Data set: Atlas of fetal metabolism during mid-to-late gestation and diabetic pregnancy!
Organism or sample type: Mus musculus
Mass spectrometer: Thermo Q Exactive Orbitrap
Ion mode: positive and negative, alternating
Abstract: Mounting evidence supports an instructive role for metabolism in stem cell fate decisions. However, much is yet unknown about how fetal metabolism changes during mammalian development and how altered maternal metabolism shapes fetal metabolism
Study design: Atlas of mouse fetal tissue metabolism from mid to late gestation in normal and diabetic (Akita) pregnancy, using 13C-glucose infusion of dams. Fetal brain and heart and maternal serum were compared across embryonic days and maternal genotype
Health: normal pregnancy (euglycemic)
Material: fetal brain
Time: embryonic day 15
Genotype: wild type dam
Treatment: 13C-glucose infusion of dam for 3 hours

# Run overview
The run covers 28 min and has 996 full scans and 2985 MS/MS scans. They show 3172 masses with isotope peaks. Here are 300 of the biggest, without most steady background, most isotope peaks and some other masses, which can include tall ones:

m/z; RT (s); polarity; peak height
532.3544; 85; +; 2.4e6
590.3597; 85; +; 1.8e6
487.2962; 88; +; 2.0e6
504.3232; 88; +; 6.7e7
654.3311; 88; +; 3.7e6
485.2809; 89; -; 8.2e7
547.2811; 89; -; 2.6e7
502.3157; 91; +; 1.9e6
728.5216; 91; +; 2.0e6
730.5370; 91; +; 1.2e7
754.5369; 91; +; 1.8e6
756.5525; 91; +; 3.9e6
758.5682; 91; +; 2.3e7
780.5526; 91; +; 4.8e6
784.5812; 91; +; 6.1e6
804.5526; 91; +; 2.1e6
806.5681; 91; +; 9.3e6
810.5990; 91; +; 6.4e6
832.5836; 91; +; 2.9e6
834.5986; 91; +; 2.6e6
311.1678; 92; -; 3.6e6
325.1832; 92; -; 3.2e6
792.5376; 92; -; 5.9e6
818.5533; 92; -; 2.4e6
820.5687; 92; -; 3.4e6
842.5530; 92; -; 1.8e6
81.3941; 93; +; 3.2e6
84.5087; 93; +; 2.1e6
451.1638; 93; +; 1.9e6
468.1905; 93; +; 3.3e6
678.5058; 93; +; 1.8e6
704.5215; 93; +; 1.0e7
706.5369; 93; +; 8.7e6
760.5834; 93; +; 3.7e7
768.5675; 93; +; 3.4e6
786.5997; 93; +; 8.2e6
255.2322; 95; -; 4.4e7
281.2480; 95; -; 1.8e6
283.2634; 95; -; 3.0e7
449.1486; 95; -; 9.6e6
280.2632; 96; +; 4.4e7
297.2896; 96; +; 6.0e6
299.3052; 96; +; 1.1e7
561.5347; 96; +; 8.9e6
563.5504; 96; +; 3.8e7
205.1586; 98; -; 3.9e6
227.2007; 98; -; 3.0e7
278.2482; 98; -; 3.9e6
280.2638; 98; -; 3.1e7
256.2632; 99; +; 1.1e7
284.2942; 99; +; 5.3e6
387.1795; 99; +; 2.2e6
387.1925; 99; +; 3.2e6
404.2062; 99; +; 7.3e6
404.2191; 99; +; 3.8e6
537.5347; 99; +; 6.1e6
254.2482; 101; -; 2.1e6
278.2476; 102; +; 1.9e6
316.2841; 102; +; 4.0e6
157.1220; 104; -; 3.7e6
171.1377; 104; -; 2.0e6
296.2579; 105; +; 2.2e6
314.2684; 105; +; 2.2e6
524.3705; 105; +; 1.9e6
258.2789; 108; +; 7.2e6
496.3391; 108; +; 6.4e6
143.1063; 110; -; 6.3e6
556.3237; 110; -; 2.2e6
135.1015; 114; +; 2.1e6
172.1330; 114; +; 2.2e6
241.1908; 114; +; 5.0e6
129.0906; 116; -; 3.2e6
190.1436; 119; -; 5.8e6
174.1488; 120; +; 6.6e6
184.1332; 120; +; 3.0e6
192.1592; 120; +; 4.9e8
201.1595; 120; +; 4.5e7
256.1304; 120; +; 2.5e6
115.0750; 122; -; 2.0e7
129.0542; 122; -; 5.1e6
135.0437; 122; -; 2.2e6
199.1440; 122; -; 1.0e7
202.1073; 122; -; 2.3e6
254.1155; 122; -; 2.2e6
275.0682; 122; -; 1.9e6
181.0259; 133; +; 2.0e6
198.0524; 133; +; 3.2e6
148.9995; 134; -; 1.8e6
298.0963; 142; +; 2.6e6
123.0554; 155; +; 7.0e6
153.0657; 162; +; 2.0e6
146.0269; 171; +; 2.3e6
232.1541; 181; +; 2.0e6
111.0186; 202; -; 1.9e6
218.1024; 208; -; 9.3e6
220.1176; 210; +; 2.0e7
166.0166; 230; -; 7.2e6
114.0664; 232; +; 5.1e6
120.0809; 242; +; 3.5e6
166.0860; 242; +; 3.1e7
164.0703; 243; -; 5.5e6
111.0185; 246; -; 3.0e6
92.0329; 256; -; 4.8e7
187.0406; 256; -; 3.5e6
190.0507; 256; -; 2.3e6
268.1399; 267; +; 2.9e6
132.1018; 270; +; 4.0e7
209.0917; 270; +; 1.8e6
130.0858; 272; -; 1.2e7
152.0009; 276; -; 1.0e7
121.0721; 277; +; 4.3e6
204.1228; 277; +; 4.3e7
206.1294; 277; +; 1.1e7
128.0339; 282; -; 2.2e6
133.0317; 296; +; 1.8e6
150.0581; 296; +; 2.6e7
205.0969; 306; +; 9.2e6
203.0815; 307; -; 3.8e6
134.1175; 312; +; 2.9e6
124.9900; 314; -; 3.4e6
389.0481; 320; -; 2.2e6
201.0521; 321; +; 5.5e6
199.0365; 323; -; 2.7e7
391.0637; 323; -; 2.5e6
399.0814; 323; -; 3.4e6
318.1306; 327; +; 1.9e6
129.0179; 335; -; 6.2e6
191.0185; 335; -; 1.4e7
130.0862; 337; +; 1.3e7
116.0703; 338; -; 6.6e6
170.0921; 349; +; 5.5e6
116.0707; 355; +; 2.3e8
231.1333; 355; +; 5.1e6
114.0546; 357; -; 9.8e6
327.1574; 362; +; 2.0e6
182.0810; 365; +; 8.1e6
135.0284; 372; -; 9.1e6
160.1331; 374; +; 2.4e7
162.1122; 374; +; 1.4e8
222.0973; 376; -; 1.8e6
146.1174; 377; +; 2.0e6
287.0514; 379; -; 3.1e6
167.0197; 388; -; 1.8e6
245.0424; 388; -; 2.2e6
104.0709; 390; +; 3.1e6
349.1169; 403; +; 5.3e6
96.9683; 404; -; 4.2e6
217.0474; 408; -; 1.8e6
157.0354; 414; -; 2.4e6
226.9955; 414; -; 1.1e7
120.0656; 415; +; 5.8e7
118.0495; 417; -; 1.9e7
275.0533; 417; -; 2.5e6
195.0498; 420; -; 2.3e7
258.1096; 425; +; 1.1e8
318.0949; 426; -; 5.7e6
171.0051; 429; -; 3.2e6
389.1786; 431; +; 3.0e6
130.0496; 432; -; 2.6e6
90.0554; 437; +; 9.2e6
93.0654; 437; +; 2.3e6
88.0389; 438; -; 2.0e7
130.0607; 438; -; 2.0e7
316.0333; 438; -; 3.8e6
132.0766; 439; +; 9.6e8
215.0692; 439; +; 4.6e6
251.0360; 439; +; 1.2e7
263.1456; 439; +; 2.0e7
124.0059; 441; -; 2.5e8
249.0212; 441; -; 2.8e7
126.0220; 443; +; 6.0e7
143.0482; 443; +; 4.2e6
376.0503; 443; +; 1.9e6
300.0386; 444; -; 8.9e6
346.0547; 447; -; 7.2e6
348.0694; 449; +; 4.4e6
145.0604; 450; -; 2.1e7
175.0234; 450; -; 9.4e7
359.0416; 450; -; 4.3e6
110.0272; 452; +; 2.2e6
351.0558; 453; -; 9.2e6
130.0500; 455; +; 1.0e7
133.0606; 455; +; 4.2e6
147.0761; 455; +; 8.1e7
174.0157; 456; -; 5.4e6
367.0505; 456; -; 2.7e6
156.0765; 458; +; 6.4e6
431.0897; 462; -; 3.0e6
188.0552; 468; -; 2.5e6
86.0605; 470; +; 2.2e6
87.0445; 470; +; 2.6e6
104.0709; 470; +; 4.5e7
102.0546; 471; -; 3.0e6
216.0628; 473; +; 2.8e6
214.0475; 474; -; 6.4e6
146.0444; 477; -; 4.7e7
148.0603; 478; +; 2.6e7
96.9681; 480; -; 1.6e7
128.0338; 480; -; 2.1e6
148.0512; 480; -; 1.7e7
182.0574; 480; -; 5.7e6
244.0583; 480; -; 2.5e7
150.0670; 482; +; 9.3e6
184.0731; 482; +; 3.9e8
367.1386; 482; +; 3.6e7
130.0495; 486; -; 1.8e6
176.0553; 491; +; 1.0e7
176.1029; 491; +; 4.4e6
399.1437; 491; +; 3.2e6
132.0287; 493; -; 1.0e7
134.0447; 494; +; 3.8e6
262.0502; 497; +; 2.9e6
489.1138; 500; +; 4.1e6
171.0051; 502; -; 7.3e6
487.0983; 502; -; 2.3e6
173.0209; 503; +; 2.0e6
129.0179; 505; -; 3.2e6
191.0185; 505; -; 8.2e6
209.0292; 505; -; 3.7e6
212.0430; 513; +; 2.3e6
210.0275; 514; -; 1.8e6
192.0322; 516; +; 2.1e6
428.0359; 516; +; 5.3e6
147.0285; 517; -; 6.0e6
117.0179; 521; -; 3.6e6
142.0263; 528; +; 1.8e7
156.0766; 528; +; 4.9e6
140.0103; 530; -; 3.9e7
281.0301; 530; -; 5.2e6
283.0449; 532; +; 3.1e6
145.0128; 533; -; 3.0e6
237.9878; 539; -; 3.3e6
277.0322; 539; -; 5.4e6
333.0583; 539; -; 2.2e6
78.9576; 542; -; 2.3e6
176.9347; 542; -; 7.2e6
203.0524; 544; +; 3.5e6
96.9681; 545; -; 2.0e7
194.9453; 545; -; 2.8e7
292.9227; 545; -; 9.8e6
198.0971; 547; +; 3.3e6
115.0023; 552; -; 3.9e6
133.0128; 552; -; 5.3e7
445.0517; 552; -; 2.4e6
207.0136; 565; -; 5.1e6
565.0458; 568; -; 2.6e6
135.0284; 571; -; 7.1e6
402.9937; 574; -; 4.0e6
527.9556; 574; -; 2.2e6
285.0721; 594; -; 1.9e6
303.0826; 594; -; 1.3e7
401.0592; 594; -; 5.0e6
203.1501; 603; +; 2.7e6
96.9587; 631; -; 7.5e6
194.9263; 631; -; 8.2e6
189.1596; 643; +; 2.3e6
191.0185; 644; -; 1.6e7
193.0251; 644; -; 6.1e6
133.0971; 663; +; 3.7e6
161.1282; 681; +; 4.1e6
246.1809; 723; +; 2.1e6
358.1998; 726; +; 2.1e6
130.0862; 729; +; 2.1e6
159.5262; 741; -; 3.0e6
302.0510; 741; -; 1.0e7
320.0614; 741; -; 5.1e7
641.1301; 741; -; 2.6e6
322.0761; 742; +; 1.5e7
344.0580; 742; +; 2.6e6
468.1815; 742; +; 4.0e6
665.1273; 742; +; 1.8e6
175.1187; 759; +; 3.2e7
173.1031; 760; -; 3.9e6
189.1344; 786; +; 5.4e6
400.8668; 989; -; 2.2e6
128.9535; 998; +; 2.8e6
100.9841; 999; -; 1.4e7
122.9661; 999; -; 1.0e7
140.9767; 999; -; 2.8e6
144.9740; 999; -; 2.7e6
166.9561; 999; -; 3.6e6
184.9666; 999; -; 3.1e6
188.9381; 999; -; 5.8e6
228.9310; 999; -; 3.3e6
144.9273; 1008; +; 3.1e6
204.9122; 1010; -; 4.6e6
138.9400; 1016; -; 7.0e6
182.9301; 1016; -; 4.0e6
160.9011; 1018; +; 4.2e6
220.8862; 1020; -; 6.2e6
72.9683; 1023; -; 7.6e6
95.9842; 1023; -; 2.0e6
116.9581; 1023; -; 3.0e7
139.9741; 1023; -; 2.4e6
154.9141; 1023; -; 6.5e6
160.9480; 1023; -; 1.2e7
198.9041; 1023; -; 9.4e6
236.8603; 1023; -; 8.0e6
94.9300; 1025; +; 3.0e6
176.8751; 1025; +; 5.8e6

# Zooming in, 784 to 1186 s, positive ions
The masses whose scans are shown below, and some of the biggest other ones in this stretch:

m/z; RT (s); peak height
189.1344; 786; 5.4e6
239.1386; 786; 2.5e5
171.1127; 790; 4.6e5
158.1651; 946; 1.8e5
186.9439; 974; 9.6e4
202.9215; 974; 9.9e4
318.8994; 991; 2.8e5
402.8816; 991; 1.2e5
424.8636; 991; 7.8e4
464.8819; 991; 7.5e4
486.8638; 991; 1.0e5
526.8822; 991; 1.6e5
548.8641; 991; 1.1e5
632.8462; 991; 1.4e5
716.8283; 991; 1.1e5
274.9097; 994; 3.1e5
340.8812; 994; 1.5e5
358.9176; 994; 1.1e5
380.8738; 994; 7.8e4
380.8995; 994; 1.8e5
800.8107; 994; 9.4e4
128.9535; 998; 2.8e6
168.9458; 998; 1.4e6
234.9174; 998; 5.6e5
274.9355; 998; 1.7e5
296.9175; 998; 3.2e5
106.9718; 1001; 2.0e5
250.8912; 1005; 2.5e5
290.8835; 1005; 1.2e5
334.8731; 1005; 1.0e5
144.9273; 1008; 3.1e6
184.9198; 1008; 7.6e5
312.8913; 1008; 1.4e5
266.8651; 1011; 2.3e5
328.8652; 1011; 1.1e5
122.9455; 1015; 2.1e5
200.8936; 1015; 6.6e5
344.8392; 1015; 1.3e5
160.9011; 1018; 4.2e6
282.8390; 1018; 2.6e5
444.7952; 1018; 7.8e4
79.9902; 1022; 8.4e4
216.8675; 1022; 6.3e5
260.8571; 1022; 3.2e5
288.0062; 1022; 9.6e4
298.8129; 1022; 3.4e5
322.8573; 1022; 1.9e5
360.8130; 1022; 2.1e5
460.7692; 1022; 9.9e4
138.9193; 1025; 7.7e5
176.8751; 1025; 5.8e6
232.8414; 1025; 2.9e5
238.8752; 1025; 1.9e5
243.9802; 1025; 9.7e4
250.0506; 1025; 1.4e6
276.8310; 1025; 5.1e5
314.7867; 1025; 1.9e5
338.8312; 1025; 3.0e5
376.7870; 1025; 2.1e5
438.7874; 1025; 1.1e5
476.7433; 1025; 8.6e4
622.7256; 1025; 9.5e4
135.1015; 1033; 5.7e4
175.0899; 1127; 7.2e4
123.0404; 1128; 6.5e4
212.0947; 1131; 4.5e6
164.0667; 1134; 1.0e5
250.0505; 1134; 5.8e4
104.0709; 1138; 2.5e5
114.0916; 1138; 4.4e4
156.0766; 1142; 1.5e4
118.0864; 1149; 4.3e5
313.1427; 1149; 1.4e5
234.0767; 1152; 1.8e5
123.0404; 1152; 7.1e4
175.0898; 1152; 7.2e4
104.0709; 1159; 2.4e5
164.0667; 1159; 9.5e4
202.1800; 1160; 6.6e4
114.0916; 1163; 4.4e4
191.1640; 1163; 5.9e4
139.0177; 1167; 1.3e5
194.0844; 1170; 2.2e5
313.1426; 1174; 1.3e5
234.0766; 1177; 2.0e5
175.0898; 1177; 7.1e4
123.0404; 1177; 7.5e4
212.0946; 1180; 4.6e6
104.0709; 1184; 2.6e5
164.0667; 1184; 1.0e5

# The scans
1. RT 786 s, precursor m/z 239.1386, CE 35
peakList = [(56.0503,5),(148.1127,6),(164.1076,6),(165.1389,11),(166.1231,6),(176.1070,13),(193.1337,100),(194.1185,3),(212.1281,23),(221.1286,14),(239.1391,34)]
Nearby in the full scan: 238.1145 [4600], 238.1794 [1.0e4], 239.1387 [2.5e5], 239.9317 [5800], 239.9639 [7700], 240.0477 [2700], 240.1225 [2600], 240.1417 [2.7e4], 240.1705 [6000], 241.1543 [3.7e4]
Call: Ion formula C12H19N2O3+; adduct and structure open. (p = 0.98).
Chance of each structure for C12H18N2O3 [M+H]+: O=C(O)C1C2CNCC(C2)C2CCCC(=O)N21 0.04; 2-amino-6-(2-formyl-5-methylpyrrol-1-yl)hexanoic acid, Cc1ccc(C=O)n1CCCCC(N)C(=O)O (in silico) 0.04; O=C(O)C1CC2(CN1)CC1(CCCC1)NC2=O 0.03; none of these 0.89
Peak assignments: m/z 239.1391 C12H19N2O3+ precursor; m/z 221.1286 C12H17N2O2+ loss of H2O; m/z 212.1281 C11H18NO3+ loss of HCN; m/z 193.1337 C11H17N2O+ loss of CH2O2; m/z 176.1070 C11H14NO+ loss of CH5NO2; m/z 166.1231 C10H16NO+ loss of C2H3NO2; m/z 165.1389 C10H17N2+ loss of C2H2O3; m/z 164.1076 C10H14NO+ loss of C2H5NO2; m/z 148.1127 C10H14N+ loss of C2H5NO3; m/z 56.0503 C3H6N+

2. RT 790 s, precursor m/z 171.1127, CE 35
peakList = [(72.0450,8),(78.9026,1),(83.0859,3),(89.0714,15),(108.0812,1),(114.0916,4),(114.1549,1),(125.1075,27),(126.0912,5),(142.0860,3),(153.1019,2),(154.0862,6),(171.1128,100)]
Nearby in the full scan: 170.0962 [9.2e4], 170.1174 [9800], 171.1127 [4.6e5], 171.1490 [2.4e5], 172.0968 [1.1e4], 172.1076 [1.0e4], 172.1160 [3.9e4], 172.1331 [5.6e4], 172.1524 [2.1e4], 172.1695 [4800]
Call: Ion formula C8H15N2O2+; adduct and structure open. (p = 0.99).
Chance of each structure for C8H14N2O2 [M+H]+: 1,5-diazecane-2,6-dione, O=C1CCCCNC(=O)CCN1 0.10; none of these 0.90
Peak assignments: m/z 171.1128 C8H15N2O2+ precursor; m/z 154.0862 C8H12NO2+ loss of NH3; m/z 153.1019 C8H13N2O+ loss of H2O; m/z 142.0860 C7H12NO2+ loss of CH3N; m/z 126.0912 C7H12NO+ loss of CH3NO; m/z 125.1075 C7H13N2+ loss of CH2O2; m/z 114.0916 C6H12NO+ loss of C2H3NO; m/z 108.0812 C7H10N+ loss of CH5NO2; m/z 89.0714 C3H9N2O+ loss of C5H6O; m/z 83.0859 C6H11+ loss of C2H4N2O2; m/z 72.0450 C3H6NO+ loss of C5H9NO

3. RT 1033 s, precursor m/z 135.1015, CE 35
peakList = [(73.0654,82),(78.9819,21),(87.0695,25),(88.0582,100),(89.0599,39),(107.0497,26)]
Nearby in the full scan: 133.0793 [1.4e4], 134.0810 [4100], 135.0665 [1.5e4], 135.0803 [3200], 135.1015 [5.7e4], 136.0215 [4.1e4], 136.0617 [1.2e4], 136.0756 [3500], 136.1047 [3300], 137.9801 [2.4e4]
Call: Tentative composition C6H15O3+. The call may need more than this one scan. Much of the strong signal is not assigned to this ion.

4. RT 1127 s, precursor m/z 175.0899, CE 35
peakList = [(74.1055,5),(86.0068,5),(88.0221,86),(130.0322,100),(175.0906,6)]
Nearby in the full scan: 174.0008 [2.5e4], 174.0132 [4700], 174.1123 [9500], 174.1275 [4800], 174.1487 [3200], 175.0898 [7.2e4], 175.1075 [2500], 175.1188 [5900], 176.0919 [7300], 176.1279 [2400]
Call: [M+H]+ of C7H14N2OS; best candidate, uncertain: N,N-dimethylmorpholine-4-carbothioamide, CN(C)C(=S)N1CCOCC1. (p = 0.59).
Chance of each structure for C7H14N2OS [M+H]+: N,N-dimethylmorpholine-4-carbothioamide, CN(C)C(=S)N1CCOCC1 0.59; none of these 0.41
Peak assignments: m/z 175.0906 C7H15N2OS+ precursor; m/z 130.0322 C5H8NOS+ loss of C2H7N; m/z 88.0221 C3H6NS+ loss of C4H9NO; m/z 86.0068 C3H4NS+ loss of C4H11NO

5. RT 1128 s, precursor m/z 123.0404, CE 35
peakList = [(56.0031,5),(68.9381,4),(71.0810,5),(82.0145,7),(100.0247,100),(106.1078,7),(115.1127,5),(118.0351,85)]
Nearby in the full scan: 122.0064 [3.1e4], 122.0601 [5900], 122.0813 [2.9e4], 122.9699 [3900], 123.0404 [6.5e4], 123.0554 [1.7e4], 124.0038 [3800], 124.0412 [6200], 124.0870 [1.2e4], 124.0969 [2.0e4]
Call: Probably not a sample metabolite as such: magnesium adduct ion, MgC4H7N2O+. (p = 0.89)

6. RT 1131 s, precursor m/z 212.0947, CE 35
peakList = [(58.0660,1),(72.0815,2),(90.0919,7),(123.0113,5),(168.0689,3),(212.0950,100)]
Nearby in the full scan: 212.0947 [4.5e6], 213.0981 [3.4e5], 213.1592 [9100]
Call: Ion formula C7H18NO4S+; adduct and structure open. (p = 1.00). Class: Organic sulfonic acids and derivatives.
Peak assignments: m/z 212.0950 C7H18NO4S+ precursor; m/z 168.0689 C5H14NO3S+ loss of C2H4O; m/z 123.0113 C3H7O3S+ loss of C4H11NO; m/z 90.0919 C4H12NO+; m/z 72.0815 C4H10N+; m/z 58.0660 C3H8N+

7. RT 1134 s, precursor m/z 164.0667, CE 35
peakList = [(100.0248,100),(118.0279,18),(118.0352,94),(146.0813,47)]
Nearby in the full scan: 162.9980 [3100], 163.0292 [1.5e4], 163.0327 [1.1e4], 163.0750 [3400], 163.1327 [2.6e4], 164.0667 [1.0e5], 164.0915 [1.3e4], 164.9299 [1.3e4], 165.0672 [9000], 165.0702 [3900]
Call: Probably not a sample metabolite as such: magnesium adduct ion, MgC6H10N3O+. (p = 0.65)

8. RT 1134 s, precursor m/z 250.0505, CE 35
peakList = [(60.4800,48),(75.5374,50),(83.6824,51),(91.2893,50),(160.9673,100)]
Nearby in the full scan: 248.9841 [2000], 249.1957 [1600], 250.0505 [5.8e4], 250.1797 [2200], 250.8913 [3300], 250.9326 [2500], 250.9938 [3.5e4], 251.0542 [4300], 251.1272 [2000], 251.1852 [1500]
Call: Ion formula C7H17KNO4S+; adduct and structure open. Another ion of the same compound would help confirm this. Much of the strong signal is not assigned to this ion.

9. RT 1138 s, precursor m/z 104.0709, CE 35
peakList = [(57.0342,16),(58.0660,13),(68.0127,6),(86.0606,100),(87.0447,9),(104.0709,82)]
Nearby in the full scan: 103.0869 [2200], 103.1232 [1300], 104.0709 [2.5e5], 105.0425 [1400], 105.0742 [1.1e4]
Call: [M+H]+ of C4H9NO2; best candidate, uncertain: 3-aminoisobutanoic acid, CC(CN)C(=O)O. (p = 0.62).
Chance of each structure for C4H9NO2 [M+H]+: 3-aminoisobutanoic acid, CC(CN)C(=O)O 0.62; none of these 0.38
Peak assignments: m/z 104.0709 C4H10NO2+ precursor; m/z 87.0447 C4H7O2+ loss of NH3; m/z 86.0606 C4H8NO+ loss of H2O; m/z 58.0660 C3H8N+ loss of CH2O2; m/z 57.0342 C3H5O+ loss of CH5NO

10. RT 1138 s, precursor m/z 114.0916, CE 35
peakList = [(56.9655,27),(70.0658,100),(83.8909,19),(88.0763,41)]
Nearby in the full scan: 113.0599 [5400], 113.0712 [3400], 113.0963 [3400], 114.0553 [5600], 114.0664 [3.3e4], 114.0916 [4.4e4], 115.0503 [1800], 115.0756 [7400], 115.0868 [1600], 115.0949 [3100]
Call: Ion formula C6H12NO+; adduct and structure open. (p = 0.98).
Peak assignments: m/z 88.0763 C4H10NO+ loss of C2H2; m/z 70.0658 C4H8N+ loss of C2H4O

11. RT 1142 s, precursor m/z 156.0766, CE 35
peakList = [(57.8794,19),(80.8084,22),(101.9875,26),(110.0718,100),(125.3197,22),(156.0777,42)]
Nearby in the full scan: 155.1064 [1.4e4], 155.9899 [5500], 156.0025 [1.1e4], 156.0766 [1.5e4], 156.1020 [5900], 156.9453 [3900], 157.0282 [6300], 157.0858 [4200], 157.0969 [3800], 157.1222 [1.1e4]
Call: [M+H]+ of C6H9N3O2, probably histidine, NC(Cc1c[nH]cn1)C(=O)O. A better scan would help confirm this. (p = 0.88) The spectrum may be mixed.
Chance of each structure for C6H9N3O2 [M+H]+: histidine, NC(Cc1c[nH]cn1)C(=O)O 0.88; none of these 0.12
Peak assignments: m/z 156.0777 C6H10N3O2+ precursor; m/z 110.0718 C5H8N3+ histidine immonium

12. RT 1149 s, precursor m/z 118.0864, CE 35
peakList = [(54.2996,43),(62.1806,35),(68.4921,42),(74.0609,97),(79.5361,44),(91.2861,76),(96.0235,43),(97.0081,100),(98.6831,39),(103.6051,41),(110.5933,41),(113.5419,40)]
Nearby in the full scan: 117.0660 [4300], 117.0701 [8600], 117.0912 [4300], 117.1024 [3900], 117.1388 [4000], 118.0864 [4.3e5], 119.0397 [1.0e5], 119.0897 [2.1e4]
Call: Ion formula C5H12NO2+; adduct and structure open. A better scan would help confirm this. Much of the strong signal is not assigned to this ion.

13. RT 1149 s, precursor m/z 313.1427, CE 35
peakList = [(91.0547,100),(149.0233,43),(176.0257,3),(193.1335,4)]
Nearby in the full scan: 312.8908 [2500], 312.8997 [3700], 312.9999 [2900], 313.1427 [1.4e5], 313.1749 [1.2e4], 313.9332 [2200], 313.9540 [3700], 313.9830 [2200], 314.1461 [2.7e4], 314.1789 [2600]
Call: Likely Benzyl butyl phthalate, CCCCOC(=O)c1ccccc1C(=O)OCc1ccccc1 or a close isomer (C19H20O4, [M+H]+). (p = 0.86). Class: Benzene and substituted derivatives.
Peak assignments: m/z 149.0233 C8H5O3+; m/z 91.0547 C7H7+

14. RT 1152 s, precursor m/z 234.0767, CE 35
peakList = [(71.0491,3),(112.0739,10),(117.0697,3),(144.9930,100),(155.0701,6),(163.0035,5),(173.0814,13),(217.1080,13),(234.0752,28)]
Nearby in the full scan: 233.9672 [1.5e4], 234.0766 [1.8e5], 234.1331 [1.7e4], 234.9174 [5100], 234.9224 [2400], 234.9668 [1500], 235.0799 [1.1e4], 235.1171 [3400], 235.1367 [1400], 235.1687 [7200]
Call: [M+Na]+ of C7H17NO4S; best candidate, uncertain: C[N+](C)(CCO)CCCS(=O)(=O)[O-]. (p = 0.59). Class: Organic sulfonic acids and derivatives.
Chance of each structure for C7H17NO4S [M+Na]+: C[N+](C)(CCO)CCCS(=O)(=O)[O-] 0.59; none of these 0.41
Peak assignments: m/z 234.0752 C7H17NNaO4S+ precursor; m/z 163.0035 C3H8NaO4S+ loss of C4H9N; m/z 144.9930 C3H6NaO3S+ loss of C4H11NO; m/z 112.0739 C4H11NNaO+

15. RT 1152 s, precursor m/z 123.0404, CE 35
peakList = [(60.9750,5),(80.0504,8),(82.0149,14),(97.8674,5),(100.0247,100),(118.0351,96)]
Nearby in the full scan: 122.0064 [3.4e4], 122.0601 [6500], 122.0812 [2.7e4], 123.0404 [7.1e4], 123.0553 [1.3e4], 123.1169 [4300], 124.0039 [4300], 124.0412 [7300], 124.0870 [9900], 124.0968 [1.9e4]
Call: Probably not a sample metabolite as such: magnesium adduct ion, MgC4H7N2O+. (p = 0.90)

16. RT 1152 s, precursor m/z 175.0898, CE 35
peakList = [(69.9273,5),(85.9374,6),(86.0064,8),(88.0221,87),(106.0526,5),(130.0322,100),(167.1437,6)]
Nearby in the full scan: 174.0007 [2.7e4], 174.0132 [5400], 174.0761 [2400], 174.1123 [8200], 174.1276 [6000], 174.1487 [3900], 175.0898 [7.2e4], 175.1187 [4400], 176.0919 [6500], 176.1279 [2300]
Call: [M+H]+ of C7H14N2OS; best candidate, uncertain: N,N-dimethylmorpholine-4-carbothioamide, CN(C)C(=S)N1CCOCC1. (p = 0.58).
Chance of each structure for C7H14N2OS [M+H]+: N,N-dimethylmorpholine-4-carbothioamide, CN(C)C(=S)N1CCOCC1 0.58; none of these 0.42
Peak assignments: m/z 130.0322 C5H8NOS+ loss of C2H7N; m/z 88.0221 C3H6NS+ loss of C4H9NO; m/z 86.0064 C3H4NS+ loss of C4H11NO

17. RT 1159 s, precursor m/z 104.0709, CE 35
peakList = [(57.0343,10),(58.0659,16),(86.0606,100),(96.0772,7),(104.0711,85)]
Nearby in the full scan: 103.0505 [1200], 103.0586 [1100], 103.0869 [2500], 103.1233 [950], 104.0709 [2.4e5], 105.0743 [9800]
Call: [M+H]+ of C4H9NO2; best candidate, uncertain: 3-aminoisobutanoic acid, CC(CN)C(=O)O. (p = 0.62).
Chance of each structure for C4H9NO2 [M+H]+: 3-aminoisobutanoic acid, CC(CN)C(=O)O 0.62; none of these 0.38
Peak assignments: m/z 104.0711 C4H10NO2+ precursor; m/z 86.0606 C4H8NO+ loss of H2O; m/z 58.0659 C3H8N+ loss of CH2O2; m/z 57.0343 C3H5O+ loss of CH5NO

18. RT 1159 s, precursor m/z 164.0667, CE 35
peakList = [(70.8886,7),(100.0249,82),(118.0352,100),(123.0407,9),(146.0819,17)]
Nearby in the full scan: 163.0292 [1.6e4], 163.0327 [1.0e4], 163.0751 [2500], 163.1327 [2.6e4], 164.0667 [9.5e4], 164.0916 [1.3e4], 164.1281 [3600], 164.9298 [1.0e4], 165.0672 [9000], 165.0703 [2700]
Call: Probably not a sample metabolite as such: magnesium adduct ion, MgC6H10N3O+. (p = 0.87)

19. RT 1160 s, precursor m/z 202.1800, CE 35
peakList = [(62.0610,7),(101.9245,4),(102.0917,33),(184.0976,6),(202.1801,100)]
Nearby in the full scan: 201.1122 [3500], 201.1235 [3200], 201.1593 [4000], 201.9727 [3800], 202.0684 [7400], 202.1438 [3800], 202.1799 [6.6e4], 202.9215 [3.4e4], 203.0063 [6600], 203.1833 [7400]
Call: [M+H]+ of C11H23NO2, probably 4-Hydroxy-1-(2-hydroxyethyl)-2,2,6,6-tetramethylpiperidine, CC1(C)CC(O)CC(C)(C)N1CCO. (p = 0.77).
Chance of each structure for C11H23NO2 [M+H]+: 4-Hydroxy-1-(2-hydroxyethyl)-2,2,6,6-tetramethylpiperidine, CC1(C)CC(O)CC(C)(C)N1CCO 0.77; none of these 0.23
Peak assignments: m/z 202.1801 C11H24NO2+ precursor; m/z 102.0917 C5H12NO+; m/z 62.0610 C2H8NO+

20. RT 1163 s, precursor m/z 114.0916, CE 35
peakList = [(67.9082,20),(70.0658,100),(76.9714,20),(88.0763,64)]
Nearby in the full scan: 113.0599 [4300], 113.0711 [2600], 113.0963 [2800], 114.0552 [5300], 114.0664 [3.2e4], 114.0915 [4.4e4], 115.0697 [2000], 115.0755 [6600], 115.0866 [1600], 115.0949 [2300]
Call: Ion C6H12NO+, likely [M+H]+ of C6H11NO; structure open. (p = 0.75).
Chance of each structure for C6H11NO [M+H]+: 2,4,5-trimethyl-2,5-dihydro-1,3-oxazole, CC1=NC(C)OC1C 0.26; none of these 0.74
Peak assignments: m/z 88.0763 C4H10NO+ loss of C2H2; m/z 70.0658 C4H8N+ loss of C2H4O

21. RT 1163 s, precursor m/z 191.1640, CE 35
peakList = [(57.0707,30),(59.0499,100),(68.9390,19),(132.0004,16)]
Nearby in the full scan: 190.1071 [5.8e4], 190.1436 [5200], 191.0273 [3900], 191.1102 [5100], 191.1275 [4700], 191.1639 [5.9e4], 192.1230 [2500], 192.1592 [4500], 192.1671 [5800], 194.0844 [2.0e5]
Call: Ion C10H23O3+, likely [M+H]+ of C10H22O3; structure open. (p = 0.79).
Chance of each structure for C10H22O3 [M+H]+: 3-(3-butoxypropoxy)propan-1-ol, CCCCOCCCOCCCO (in silico) 0.10; CC(C)OCCCCOCCCO (in silico) 0.04; 1-(1-butoxypropan-2-yloxy)propan-2-ol, CCCCOCC(C)OCC(C)O 0.03; none of these 0.83
Peak assignments: m/z 59.0499 C3H7O+; m/z 57.0707 C4H9+

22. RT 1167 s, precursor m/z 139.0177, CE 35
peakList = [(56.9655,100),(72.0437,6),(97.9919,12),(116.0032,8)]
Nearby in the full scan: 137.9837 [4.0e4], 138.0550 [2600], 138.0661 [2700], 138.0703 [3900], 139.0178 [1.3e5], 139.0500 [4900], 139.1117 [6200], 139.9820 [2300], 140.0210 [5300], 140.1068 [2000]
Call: Probably not a sample metabolite as such: calcium adduct ion, CaC4H7N2O+. A better scan would help confirm this. (p = 0.90)

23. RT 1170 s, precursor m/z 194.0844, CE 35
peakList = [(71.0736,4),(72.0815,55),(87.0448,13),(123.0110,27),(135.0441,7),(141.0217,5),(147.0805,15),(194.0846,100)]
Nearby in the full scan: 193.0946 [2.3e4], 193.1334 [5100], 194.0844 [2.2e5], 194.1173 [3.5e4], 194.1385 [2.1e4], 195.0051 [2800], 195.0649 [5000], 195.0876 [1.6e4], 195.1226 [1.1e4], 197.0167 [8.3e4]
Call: Ion C7H16NO3S+, likely [M+H-H2O]+ of C7H17NO4S; structure open. A better scan would help confirm this. (p = 0.71).
Chance of each structure for C7H17NO4S [M+H-H2O]+: 3-[2-hydroxypropyl(methyl)amino]propane-1-sulfonic acid, CC(O)CN(C)CCCS(=O)(=O)O 0.32; none of these 0.68
Peak assignments: m/z 194.0846 C7H16NO3S+ precursor; m/z 123.0110 C3H7O3S+ loss of C4H9N; m/z 87.0448 C4H7O2+; m/z 72.0815 C4H10N+

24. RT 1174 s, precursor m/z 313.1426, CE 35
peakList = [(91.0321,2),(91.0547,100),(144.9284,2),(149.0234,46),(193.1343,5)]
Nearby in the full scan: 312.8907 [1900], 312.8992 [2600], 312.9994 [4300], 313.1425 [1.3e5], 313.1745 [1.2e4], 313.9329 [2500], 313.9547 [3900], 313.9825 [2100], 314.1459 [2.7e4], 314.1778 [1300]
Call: Likely Benzyl butyl phthalate, CCCCOC(=O)c1ccccc1C(=O)OCc1ccccc1 or a close isomer (C19H20O4, [M+H]+). (p = 0.86). Class: Benzene and substituted derivatives.
Peak assignments: m/z 149.0234 C8H5O3+; m/z 91.0547 C7H7+

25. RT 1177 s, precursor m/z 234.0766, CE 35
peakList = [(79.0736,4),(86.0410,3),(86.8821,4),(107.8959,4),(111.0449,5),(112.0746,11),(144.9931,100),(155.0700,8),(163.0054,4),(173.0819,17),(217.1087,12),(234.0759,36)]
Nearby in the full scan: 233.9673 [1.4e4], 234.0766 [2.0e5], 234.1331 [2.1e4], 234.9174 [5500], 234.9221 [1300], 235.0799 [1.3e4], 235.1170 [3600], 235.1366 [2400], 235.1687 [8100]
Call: [M+Na]+ of C7H17NO4S; best candidate, uncertain: C[N+](C)(CCO)CCCS(=O)(=O)[O-]. (p = 0.59). Class: Organic sulfonic acids and derivatives.
Chance of each structure for C7H17NO4S [M+Na]+: C[N+](C)(CCO)CCCS(=O)(=O)[O-] 0.59; none of these 0.41
Peak assignments: m/z 234.0759 C7H17NNaO4S+ precursor; m/z 144.9931 C3H6NaO3S+ loss of C4H11NO; m/z 111.0449 C6H7O2+

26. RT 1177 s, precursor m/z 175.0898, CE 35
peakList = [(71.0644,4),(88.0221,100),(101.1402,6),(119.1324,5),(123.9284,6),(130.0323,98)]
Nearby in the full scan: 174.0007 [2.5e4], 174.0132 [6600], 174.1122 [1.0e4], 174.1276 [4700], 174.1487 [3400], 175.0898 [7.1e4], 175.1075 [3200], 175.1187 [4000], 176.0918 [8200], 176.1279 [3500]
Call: Ion C7H15N2OS+, likely [M+H]+ of C7H14N2OS; structure open. (p = 0.90).
Chance of each structure for C7H14N2OS [M+H]+: N,N-dimethylmorpholine-4-carbothioamide, CN(C)C(=S)N1CCOCC1 0.11; none of these 0.89
Peak assignments: m/z 130.0323 C5H8NOS+ loss of C2H7N; m/z 88.0221 C3H6NS+ loss of C4H9NO

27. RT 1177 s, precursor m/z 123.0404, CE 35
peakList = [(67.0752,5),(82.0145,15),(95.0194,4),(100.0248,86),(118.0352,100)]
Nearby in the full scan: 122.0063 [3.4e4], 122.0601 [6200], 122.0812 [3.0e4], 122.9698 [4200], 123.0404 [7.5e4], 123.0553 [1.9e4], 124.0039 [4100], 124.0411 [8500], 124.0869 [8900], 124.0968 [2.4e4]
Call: Probably not a sample metabolite as such: magnesium adduct ion, MgC4H7N2O+. (p = 0.90)

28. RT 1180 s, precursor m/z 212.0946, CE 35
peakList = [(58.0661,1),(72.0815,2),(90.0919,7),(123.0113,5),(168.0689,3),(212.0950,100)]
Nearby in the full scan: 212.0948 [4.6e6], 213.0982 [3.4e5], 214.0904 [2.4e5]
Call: Ion formula C7H18NO4S+; adduct and structure open. (p = 1.00).
Peak assignments: m/z 212.0950 C7H18NO4S+ precursor; m/z 168.0689 C5H14NO3S+ loss of C2H4O; m/z 123.0113 C3H7O3S+ loss of C4H11NO; m/z 90.0919 C4H12NO+; m/z 72.0815 C4H10N+; m/z 58.0661 C3H8N+

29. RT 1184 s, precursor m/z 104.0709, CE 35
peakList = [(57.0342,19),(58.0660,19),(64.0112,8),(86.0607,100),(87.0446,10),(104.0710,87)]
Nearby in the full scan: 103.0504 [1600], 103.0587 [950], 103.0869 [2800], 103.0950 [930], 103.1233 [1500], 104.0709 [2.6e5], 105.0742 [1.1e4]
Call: [M+H]+ of C4H9NO2; best candidate, uncertain: 3-aminoisobutanoic acid, CC(CN)C(=O)O. (p = 0.62).
Chance of each structure for C4H9NO2 [M+H]+: 3-aminoisobutanoic acid, CC(CN)C(=O)O 0.62; none of these 0.38
Peak assignments: m/z 104.0710 C4H10NO2+ precursor; m/z 87.0446 C4H7O2+ loss of NH3; m/z 86.0607 C4H8NO+ loss of H2O; m/z 58.0660 C3H8N+ loss of CH2O2; m/z 57.0342 C3H5O+ loss of CH5NO

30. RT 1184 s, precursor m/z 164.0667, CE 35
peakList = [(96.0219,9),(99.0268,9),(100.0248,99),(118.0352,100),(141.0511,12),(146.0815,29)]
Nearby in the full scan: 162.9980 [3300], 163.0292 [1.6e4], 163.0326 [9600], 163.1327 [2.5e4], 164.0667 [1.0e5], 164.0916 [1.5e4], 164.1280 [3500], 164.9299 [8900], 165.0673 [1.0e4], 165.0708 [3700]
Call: Probably not a sample metabolite as such: magnesium adduct ion, MgC6H10N3O+. (p = 0.65)

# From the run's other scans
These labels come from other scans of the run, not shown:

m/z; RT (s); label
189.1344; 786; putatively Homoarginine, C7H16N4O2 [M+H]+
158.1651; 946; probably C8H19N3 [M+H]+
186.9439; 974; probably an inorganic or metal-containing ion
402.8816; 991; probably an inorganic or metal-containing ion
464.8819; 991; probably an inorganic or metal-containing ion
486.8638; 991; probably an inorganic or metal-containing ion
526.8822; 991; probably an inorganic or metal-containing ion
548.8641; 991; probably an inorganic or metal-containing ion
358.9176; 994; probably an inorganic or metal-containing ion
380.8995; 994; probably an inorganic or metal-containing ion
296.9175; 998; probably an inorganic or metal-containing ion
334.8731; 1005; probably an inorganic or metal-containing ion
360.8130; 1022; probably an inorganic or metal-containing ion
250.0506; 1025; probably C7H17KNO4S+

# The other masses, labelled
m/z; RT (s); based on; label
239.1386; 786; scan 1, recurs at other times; C12H19N2O3+ (perhaps background, or a peak's tail)
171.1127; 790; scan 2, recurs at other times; C8H15N2O2+ (perhaps background, or a peak's tail)
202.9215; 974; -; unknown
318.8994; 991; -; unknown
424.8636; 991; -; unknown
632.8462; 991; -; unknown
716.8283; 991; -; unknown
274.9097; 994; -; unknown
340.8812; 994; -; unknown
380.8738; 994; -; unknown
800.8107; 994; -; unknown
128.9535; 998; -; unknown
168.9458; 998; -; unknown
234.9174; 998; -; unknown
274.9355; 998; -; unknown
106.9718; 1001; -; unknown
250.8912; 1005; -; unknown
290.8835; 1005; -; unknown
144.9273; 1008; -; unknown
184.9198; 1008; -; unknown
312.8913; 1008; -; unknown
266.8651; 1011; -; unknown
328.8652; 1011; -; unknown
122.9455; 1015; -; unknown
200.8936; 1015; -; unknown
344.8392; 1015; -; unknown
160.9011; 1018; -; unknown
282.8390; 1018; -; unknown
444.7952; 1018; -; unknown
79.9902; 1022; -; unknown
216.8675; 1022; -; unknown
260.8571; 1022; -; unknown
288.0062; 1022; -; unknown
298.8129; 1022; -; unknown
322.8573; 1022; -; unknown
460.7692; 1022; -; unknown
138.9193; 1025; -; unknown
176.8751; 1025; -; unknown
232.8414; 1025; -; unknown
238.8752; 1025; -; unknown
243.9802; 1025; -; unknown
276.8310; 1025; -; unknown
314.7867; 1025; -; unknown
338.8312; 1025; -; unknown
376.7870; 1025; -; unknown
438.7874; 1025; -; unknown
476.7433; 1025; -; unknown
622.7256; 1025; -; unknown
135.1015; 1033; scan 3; tentatively C6H15O3+ (the spectrum may be mixed)
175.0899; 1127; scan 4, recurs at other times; tentatively N,N-dimethylmorpholine-4-carbothioamide, C7H14N2OS [M+H]+ (perhaps background, or a peak's tail)
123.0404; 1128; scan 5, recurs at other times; probably a magnesium adduct ion (perhaps background, or a peak's tail)
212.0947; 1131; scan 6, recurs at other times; C7H18NO4S+ (perhaps background, or a peak's tail)
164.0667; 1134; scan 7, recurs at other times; probably a magnesium adduct ion (perhaps background, or a peak's tail)
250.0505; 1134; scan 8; probably C7H17KNO4S+ (the spectrum may be mixed)
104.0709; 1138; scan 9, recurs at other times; tentatively 3-aminoisobutanoic acid, C4H9NO2 [M+H]+ (perhaps background, or a peak's tail)
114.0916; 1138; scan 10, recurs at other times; C6H12NO+ (perhaps background, or a peak's tail)
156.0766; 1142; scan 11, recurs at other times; likely histidine, C6H9N3O2 [M+H]+ (the spectrum may be mixed) (perhaps background, or a peak's tail)
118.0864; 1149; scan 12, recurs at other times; probably C5H12NO2+ (the spectrum may be mixed) (perhaps background, or a peak's tail)
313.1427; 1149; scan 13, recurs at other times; likely Benzyl butyl phthalate or an isomer, C19H20O4 [M+H]+, usually a lab contaminant (perhaps background, or a peak's tail)
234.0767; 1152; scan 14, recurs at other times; tentatively C[N+](C)(CCO)CCCS(=O)(=O)[O-], C7H17NO4S [M+Na]+, usually a lab contaminant (perhaps background, or a peak's tail)
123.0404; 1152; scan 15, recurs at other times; probably a magnesium adduct ion (perhaps background, or a peak's tail)
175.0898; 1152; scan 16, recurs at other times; tentatively N,N-dimethylmorpholine-4-carbothioamide, C7H14N2OS [M+H]+ (perhaps background, or a peak's tail)
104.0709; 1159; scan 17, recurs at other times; tentatively 3-aminoisobutanoic acid, C4H9NO2 [M+H]+ (perhaps background, or a peak's tail)
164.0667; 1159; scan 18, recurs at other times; probably a magnesium adduct ion (perhaps background, or a peak's tail)
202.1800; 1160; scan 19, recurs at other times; likely 4-Hydroxy-1-(2-hydroxyethyl)-2,2,6,6-tetramethylpiperidine, C11H23NO2 [M+H]+, usually a lab contaminant (perhaps background, or a peak's tail)
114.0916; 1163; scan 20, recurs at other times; probably C6H11NO [M+H]+ (perhaps background, or a peak's tail)
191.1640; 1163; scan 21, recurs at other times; probably C10H22O3 [M+H]+ (perhaps background, or a peak's tail)
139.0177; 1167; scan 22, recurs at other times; probably a calcium adduct ion (perhaps background, or a peak's tail)
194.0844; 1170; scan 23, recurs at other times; probably C7H17NO4S [M+H-H2O]+ (perhaps background, or a peak's tail)
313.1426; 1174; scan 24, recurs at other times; likely Benzyl butyl phthalate or an isomer, C19H20O4 [M+H]+, usually a lab contaminant (perhaps background, or a peak's tail)
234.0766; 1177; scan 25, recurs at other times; tentatively C[N+](C)(CCO)CCCS(=O)(=O)[O-], C7H17NO4S [M+Na]+, usually a lab contaminant (perhaps background, or a peak's tail)
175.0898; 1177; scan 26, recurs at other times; probably C7H14N2OS [M+H]+ (perhaps background, or a peak's tail)
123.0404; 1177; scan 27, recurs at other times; probably a magnesium adduct ion (perhaps background, or a peak's tail)
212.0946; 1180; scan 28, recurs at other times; C7H18NO4S+ (perhaps background, or a peak's tail)
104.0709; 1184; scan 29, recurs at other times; tentatively 3-aminoisobutanoic acid, C4H9NO2 [M+H]+ (perhaps background, or a peak's tail)
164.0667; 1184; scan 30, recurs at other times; probably a magnesium adduct ion (perhaps background, or a peak's tail)